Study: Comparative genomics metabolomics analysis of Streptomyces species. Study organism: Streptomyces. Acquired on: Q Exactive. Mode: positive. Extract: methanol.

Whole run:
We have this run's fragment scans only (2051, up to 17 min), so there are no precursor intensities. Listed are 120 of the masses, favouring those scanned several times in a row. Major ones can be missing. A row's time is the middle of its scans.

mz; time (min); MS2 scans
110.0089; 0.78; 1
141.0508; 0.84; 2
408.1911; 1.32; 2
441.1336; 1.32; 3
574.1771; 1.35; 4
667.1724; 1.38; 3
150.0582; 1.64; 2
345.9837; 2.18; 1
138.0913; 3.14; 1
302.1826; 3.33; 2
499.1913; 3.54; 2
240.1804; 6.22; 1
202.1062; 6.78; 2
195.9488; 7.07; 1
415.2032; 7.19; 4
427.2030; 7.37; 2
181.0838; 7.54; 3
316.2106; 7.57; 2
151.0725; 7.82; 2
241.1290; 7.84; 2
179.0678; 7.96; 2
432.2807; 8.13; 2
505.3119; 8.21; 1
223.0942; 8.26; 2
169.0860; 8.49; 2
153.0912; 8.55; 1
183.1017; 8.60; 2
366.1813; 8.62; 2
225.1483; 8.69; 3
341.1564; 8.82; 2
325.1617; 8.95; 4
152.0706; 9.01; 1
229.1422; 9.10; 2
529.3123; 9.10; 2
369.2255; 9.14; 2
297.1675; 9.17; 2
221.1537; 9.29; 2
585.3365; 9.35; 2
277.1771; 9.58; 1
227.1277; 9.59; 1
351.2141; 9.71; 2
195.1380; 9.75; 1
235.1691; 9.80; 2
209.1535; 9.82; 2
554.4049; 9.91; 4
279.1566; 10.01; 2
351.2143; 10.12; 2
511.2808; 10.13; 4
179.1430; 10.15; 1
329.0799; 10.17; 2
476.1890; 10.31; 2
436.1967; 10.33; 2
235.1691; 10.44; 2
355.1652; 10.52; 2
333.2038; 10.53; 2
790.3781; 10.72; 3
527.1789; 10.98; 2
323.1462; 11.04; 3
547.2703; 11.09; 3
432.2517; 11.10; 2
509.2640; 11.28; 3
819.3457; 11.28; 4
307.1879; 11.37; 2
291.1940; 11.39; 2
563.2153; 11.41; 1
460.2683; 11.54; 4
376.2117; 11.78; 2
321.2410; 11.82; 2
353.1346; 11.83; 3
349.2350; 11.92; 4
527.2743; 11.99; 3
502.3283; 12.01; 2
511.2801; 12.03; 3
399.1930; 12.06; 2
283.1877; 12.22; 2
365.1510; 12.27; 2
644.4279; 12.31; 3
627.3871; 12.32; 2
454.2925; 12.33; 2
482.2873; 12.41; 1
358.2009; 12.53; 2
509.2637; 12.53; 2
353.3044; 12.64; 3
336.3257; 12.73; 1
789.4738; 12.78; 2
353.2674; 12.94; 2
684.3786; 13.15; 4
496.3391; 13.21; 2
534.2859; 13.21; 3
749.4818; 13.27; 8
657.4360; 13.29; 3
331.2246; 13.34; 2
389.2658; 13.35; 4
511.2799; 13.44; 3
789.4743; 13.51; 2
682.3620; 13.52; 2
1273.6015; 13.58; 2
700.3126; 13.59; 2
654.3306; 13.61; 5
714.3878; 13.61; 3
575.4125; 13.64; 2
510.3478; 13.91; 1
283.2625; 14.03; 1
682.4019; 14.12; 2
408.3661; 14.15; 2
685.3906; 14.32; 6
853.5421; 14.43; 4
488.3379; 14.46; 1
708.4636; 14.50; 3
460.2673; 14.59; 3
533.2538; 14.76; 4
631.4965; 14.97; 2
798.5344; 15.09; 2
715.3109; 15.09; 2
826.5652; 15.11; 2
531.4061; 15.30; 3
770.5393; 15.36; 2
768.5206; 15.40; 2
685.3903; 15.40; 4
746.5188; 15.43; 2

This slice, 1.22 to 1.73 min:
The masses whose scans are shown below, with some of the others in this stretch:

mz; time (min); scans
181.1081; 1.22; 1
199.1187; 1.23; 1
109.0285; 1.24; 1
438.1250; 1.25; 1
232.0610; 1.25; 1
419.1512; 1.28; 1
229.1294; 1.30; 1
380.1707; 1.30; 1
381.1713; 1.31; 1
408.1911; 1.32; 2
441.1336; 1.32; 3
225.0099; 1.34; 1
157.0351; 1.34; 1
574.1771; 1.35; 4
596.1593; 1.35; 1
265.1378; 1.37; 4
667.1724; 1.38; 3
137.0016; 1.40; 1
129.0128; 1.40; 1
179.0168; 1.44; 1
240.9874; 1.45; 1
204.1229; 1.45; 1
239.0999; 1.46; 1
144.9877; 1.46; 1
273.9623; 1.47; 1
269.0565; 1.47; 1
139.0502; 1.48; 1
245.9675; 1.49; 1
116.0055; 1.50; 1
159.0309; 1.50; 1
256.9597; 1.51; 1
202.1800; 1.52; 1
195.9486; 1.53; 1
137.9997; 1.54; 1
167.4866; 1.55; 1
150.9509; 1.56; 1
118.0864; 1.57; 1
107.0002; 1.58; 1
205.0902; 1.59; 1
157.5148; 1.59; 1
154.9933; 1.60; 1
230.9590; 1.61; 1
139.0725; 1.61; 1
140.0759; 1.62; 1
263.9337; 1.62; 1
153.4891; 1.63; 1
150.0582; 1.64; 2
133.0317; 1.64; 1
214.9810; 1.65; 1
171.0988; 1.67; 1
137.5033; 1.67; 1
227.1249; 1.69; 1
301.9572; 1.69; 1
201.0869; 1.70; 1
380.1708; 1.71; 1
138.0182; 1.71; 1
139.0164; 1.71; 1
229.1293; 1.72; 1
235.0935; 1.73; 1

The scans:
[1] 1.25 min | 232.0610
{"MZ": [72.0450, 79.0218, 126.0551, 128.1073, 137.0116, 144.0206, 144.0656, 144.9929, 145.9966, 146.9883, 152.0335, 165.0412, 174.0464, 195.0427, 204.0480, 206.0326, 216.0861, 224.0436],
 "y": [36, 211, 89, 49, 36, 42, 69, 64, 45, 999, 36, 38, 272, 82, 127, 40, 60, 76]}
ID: Tentatively 3[N-Morpholino]propane sulfonic acid, O=S(=O)(O)CCCN1CCOCC1 or a related isomer (C7H15NO4S, [M+Na]+). Another ion of the same compound would help confirm this.
Fragment ions: 144.9929 = C3H6NaO3S+; 144.0656 = C6H10NO3+; 128.1073 = C7H14NO+; 126.0551 = C6H8NO2+; 79.0218 = C2H7OS+

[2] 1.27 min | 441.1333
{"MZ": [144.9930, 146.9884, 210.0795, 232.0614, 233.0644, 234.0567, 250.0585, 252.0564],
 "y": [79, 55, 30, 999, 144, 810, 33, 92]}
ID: Comes out with scan 1, and the two masses fit one molecule, C7H15NO4S, as [M+Na]+ there and [2M+Na]+ here. So this ion is probably C14H30N2NaO8S2+.
Fragment ions: 144.9930 = C3H6NaO3S+

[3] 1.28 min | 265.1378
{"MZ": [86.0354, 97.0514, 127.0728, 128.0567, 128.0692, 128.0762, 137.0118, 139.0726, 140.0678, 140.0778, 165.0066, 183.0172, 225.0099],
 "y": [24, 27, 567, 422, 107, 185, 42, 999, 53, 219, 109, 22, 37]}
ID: Tentatively Nc1nc(N)nc(NCNc2nc(N)nc(N)n2)n1 (C7H12N12, [M+H]+).
Chance of each structure for C7H12N12 [M+H]+: Nc1nc(N)nc(NCNc2nc(N)nc(N)n2)n1, p=0.62; other, p=0.38

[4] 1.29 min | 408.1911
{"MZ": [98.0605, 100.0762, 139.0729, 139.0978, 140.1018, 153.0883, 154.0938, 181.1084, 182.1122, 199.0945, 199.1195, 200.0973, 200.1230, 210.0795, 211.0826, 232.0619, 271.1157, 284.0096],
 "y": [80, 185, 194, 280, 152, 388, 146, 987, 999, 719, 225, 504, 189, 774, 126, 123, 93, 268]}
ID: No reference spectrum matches. Tentative formulas, best first: C15H30N5O6S+, score 0.09. By mass alone: 139.0978 C6H11N4+, 100.0762 C5H10NO+, 98.0605 C5H8NO+.

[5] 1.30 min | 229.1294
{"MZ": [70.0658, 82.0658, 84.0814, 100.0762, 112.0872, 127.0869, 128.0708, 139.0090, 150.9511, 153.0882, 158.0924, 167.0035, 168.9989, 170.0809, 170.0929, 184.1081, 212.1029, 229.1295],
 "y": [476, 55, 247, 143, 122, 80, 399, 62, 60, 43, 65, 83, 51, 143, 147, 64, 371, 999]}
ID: The ion is C9H17N4O3+.
Fragment ions: 229.1295 = precursor; 212.1029 = C9H14N3O3+; 184.1081 = C8H14N3O2+; 170.0929 = C7H12N3O2+; 170.0809 = C8H12NO3+; 158.0924 = C6H12N3O2+; 128.0708 = C6H10NO2+; 127.0869 = C6H11N2O+; 112.0872 = C5H10N3+; 100.0762 = C5H10NO+; 84.0814 = C5H10N+; 82.0658 = C5H8N+; 70.0658 = C4H8N+

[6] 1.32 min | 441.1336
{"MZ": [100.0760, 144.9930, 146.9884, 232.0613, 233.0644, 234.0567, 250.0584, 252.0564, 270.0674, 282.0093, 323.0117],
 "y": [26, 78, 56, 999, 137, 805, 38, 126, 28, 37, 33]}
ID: Elutes with scan 1, and the two masses fit one molecule, C7H15NO4S, as [M+Na]+ there and [2M+Na]+ here. The ion is then C14H30N2NaO8S2+.
Fragment ions: 144.9930 = C3H6NaO3S+

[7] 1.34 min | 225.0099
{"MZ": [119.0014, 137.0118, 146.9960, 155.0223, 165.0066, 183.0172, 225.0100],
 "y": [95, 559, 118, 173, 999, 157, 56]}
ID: Tentative composition C7H10KN2O2S+.
Fragment ions: 225.0100 = precursor; 165.0066 = C5H6KN2O2+; 155.0223 = C4H8KN2O2+; 146.9960 = C5H4KN2O+; 137.0118 = C4H6KN2O+; 119.0014 = C4H4KN2+

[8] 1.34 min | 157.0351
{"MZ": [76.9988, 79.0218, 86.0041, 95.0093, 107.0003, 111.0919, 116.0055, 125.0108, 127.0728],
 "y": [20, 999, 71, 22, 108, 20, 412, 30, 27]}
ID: The ion is C4H13O2S2+.
Fragment ions: 79.0218 = C2H7OS+

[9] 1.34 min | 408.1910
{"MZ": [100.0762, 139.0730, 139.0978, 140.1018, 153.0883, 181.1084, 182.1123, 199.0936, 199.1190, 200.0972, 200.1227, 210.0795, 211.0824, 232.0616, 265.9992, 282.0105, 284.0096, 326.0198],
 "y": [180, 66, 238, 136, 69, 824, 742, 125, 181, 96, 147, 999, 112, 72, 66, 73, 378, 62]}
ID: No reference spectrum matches. Formula: undetermined. By mass alone: 139.0978 C6H11N4+, 100.0762 C5H10NO+.

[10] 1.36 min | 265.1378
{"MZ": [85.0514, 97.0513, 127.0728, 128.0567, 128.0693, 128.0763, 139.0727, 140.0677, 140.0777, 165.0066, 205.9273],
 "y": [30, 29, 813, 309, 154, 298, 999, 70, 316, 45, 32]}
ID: Tentatively Nc1nc(N)nc(NCNc2nc(N)nc(N)n2)n1 (C7H12N12, [M+H]+).
Chance of each structure for C7H12N12 [M+H]+: Nc1nc(N)nc(NCNc2nc(N)nc(N)n2)n1, p=0.64; other, p=0.36

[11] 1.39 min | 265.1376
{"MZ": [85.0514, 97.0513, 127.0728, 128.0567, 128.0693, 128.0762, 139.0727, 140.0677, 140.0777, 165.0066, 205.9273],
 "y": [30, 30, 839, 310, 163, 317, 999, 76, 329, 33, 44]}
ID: Tentatively Nc1nc(N)nc(NCNc2nc(N)nc(N)n2)n1 (C7H12N12, [M+H]+).
Chance of each structure for C7H12N12 [M+H]+: Nc1nc(N)nc(NCNc2nc(N)nc(N)n2)n1, p=0.64; other, p=0.36

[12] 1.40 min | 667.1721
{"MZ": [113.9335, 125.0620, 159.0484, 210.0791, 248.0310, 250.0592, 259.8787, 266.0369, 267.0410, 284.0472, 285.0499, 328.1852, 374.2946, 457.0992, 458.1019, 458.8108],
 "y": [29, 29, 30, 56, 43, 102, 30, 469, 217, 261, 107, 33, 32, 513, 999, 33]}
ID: Tentative composition C24H36NaO20+. This scan alone may not settle the call.

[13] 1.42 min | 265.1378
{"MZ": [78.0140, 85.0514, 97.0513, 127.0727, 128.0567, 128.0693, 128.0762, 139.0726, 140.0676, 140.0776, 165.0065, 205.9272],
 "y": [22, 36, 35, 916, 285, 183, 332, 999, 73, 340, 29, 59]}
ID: Tentatively Nc1nc(N)nc(NCNc2nc(N)nc(N)n2)n1 (C7H12N12, [M+H]+).
Chance of each structure for C7H12N12 [M+H]+: Nc1nc(N)nc(NCNc2nc(N)nc(N)n2)n1, p=0.64; other, p=0.36

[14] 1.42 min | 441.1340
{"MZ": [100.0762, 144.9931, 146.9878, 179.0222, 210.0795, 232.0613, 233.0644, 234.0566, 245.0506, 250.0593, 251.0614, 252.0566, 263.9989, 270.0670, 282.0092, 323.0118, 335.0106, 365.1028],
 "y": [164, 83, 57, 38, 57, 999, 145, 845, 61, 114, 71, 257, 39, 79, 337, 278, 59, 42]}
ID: Comes out with scan 1, and the two masses fit one molecule, C7H15NO4S, as [M+Na]+ there and [2M+Na]+ here. That would make the ion C14H30N2NaO8S2+.
Fragment ions: 282.0092 = C6H13NNaO6S2+; 210.0795 = C7H16NO4S+; 144.9931 = C3H6NaO3S+; 100.0762 = C5H10NO+

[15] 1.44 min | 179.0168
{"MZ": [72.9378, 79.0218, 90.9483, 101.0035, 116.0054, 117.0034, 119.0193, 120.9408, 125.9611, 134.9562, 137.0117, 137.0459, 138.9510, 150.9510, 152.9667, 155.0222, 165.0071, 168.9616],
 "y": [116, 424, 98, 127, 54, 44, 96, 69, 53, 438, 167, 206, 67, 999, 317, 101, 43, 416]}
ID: Likely inorganic or metal-containing ion.

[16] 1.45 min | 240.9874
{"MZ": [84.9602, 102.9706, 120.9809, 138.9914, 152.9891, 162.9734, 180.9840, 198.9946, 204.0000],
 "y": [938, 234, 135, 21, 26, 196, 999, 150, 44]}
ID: Likely inorganic or metal-containing ion.

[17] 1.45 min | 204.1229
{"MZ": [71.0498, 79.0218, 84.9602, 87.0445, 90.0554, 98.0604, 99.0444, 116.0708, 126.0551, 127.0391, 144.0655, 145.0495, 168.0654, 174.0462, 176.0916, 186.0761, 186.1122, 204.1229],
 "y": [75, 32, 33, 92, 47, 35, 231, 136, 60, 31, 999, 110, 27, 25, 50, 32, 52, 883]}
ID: The ion is C9H18NO4+.
Fragment ions: 204.1229 = precursor; 186.1122 = C9H16NO3+; 176.0916 = C7H14NO4+; 145.0495 = C6H9O4+; 144.0655 = C6H10NO3+; 126.0551 = C6H8NO2+; 116.0708 = C5H10NO2+; 99.0444 = C5H7O2+; 90.0554 = C3H8NO2+; 87.0445 = C4H7O2+; 71.0498 = C4H7O+

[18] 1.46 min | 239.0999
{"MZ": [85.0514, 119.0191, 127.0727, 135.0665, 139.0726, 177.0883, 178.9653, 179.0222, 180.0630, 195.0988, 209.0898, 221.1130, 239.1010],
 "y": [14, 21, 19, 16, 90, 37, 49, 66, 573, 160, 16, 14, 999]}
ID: Tentative composition C9H16N2NaO4+.
Fragment ions: 239.1010 = precursor; 180.0630 = C7H11NNaO3+

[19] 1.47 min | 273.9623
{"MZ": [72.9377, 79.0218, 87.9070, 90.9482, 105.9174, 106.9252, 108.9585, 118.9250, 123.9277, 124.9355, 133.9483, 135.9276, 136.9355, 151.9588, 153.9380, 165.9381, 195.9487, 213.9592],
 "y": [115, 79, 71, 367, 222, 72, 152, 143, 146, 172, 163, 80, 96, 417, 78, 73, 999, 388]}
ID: Likely inorganic or metal-containing ion.

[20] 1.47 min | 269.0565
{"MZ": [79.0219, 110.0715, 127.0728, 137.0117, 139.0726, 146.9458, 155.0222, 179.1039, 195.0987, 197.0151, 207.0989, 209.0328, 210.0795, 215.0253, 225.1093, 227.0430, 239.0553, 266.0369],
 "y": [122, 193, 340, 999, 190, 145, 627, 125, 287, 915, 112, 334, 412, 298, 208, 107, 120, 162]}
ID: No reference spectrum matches. Formula: undetermined. Neutral losses: 3 H2O to 215.0253. By mass alone: 110.0715 C5H8N3+.

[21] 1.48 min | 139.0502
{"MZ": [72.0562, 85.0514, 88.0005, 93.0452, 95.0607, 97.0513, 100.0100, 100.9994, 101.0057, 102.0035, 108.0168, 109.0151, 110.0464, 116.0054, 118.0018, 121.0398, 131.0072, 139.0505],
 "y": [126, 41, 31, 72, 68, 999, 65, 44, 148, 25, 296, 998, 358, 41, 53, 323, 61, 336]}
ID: The ion is C6H7N2O2+.

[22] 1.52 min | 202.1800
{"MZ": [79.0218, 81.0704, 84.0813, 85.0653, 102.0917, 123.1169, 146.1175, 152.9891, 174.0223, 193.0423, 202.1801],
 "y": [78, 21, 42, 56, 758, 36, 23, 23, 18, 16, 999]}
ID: Neutral formula C11H23NO2 ([M+H]+); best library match 4-Hydroxy-1-(2-hydroxyethyl)-2,2,6,6-tetramethylpiperidine, SMILES C1(O)CC(C)(C)N(CCO)C(C)(C)C1.
Fragment ions: 202.1801 = precursor; 146.1175 = C7H16NO2+; 123.1169 = C9H15+; 102.0917 = C5H12NO+; 85.0653 = C5H9O+; 84.0813 = C5H10N+ tetrahydropyridinium (piperidine type); 81.0704 = C6H9+

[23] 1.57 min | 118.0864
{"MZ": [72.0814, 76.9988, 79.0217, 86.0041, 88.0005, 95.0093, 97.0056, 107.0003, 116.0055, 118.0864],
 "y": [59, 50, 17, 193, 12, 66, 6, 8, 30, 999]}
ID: Tentative composition C5H12NO2+. May be an in-source fragment.

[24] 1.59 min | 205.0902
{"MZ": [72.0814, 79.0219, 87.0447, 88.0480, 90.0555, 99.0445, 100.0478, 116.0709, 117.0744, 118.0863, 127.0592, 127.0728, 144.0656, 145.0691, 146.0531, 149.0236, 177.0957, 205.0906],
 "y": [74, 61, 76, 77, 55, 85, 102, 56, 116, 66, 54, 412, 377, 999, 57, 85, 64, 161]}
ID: The ion is C8H14NO5+. The selected precursor is its M+1 isotope peak.

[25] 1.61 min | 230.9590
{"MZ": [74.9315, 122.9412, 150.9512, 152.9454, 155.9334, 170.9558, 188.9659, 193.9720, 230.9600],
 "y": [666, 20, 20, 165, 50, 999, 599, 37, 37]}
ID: Likely inorganic or metal-containing ion.

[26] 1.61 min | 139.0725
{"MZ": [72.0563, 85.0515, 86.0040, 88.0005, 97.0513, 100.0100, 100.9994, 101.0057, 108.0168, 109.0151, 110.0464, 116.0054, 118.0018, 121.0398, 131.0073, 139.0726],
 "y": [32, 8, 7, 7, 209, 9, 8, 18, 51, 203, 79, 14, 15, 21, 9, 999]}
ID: The ion is C4H7N6+. May be an in-source fragment.

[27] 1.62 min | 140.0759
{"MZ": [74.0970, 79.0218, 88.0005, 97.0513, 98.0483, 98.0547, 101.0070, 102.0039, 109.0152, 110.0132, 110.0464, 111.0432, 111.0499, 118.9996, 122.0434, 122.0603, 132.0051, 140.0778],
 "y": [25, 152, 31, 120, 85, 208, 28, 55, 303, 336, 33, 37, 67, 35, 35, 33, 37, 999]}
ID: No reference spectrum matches. Formula: undetermined. By mass alone: 74.0970 C4H12N+.

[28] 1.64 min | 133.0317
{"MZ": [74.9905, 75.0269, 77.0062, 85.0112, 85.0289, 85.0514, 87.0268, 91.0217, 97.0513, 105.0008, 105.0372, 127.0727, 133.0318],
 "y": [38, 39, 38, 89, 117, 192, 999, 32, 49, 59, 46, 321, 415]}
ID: Ion C5H9O2S+, likely [M+H]+ of C5H8O2S; structure open.
Fragment ions: 133.0318 = precursor; 105.0372 = C4H9OS+; 105.0008 = C3H5O2S+; 87.0268 = C4H7S+; 85.0289 = C4H5O2+; 85.0112 = C4H5S+
Chance of each structure for C5H8O2S [M+H]+: 3-methylsulfanyloxolan-2-one, CSC1CCOC1=O, p=0.49; C=CCOC(=O)SC (in silico), p=0.04; other, p=0.47

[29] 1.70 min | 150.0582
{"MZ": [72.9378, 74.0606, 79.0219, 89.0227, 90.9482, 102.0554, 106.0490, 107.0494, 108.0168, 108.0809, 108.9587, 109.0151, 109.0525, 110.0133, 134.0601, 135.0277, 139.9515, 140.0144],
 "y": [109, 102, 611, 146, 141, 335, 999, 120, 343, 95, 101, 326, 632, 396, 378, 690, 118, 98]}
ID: Tentative composition C5H12NO2S+. Much of the strong signal is not assigned to this ion.

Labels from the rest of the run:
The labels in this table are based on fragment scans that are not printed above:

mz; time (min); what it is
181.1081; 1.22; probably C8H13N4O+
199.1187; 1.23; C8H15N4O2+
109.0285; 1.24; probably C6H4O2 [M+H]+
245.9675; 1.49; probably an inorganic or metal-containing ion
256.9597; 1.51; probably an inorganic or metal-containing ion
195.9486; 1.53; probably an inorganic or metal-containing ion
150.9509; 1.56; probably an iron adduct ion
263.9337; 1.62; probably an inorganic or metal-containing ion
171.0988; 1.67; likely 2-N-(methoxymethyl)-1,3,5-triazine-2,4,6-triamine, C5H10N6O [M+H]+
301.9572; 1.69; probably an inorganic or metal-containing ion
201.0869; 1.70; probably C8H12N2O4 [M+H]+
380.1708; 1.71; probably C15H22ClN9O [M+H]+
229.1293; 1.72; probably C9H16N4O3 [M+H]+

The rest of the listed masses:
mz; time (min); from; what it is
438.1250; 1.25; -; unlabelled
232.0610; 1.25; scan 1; tentatively 3[N-Morpholino]propane sulfonic acid or an isomer, C7H15NO4S [M+Na]+, usually a lab contaminant
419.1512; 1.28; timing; probably [2M+H]+ of the molecule that gives 232.0610 (tentatively 3[N-Morpholino]propane sulfonic acid or an isomer), usually a lab contaminant
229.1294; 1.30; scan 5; C9H17N4O3+
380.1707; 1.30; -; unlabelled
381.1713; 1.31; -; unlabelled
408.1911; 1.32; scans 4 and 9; unlabelled
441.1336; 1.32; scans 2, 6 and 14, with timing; probably [2M+Na]+ of the molecule that gives 232.0610 (tentatively 3[N-Morpholino]propane sulfonic acid or an isomer), usually a lab contaminant
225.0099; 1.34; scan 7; tentatively C7H10KN2O2S+
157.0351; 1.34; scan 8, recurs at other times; C4H13O2S2+ (perhaps background, or a peak's tail)
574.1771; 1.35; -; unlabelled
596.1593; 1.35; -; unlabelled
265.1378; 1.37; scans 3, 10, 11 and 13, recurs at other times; tentatively Nc1nc(N)nc(NCNc2nc(N)nc(N)n2)n1, C7H12N12 [M+H]+, usually a lab contaminant (perhaps background, or a peak's tail)
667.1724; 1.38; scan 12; tentatively C24H36NaO20+
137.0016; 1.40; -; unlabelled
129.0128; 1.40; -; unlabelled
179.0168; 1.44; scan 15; probably an inorganic or metal-containing ion
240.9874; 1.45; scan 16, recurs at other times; probably an inorganic or metal-containing ion (perhaps background, or a peak's tail)
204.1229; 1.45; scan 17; C9H18NO4+
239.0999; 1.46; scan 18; tentatively C9H16N2NaO4+
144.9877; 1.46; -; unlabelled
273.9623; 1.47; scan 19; probably an inorganic or metal-containing ion
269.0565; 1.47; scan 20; unlabelled
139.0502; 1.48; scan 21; probably C6H7N2O2+
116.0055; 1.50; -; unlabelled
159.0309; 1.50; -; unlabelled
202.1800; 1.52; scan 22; putatively 4-Hydroxy-1-(2-hydroxyethyl)-2,2,6,6-tetramethylpiperidine, C11H23NO2 [M+H]+, usually a lab contaminant
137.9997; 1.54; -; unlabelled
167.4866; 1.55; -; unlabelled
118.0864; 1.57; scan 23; tentatively C5H12NO2+
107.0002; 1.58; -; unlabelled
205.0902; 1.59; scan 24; perhaps an isotope peak of C8H14NO5+
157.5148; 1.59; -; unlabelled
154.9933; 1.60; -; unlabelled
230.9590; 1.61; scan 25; probably an inorganic or metal-containing ion
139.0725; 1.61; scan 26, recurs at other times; probably C4H7N6+ (perhaps background, or a peak's tail)
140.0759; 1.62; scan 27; unlabelled
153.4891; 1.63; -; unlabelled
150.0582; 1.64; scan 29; tentatively C5H12NO2S+ (the spectrum may be mixed)
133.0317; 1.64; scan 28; probably C5H8O2S [M+H]+
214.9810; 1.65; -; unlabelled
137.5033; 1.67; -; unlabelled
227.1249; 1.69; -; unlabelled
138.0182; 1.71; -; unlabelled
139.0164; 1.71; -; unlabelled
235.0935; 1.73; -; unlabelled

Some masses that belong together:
- At 1.25 min, 3 masses probably come from one molecule, tentatively 3[N-Morpholino]propane sulfonic acid or an isomer (C7H15NO4S), usually a lab contaminant: 232.0610 [M+Na]+, 419.1512 [2M+H]+ and 441.1336 [2M+Na]+.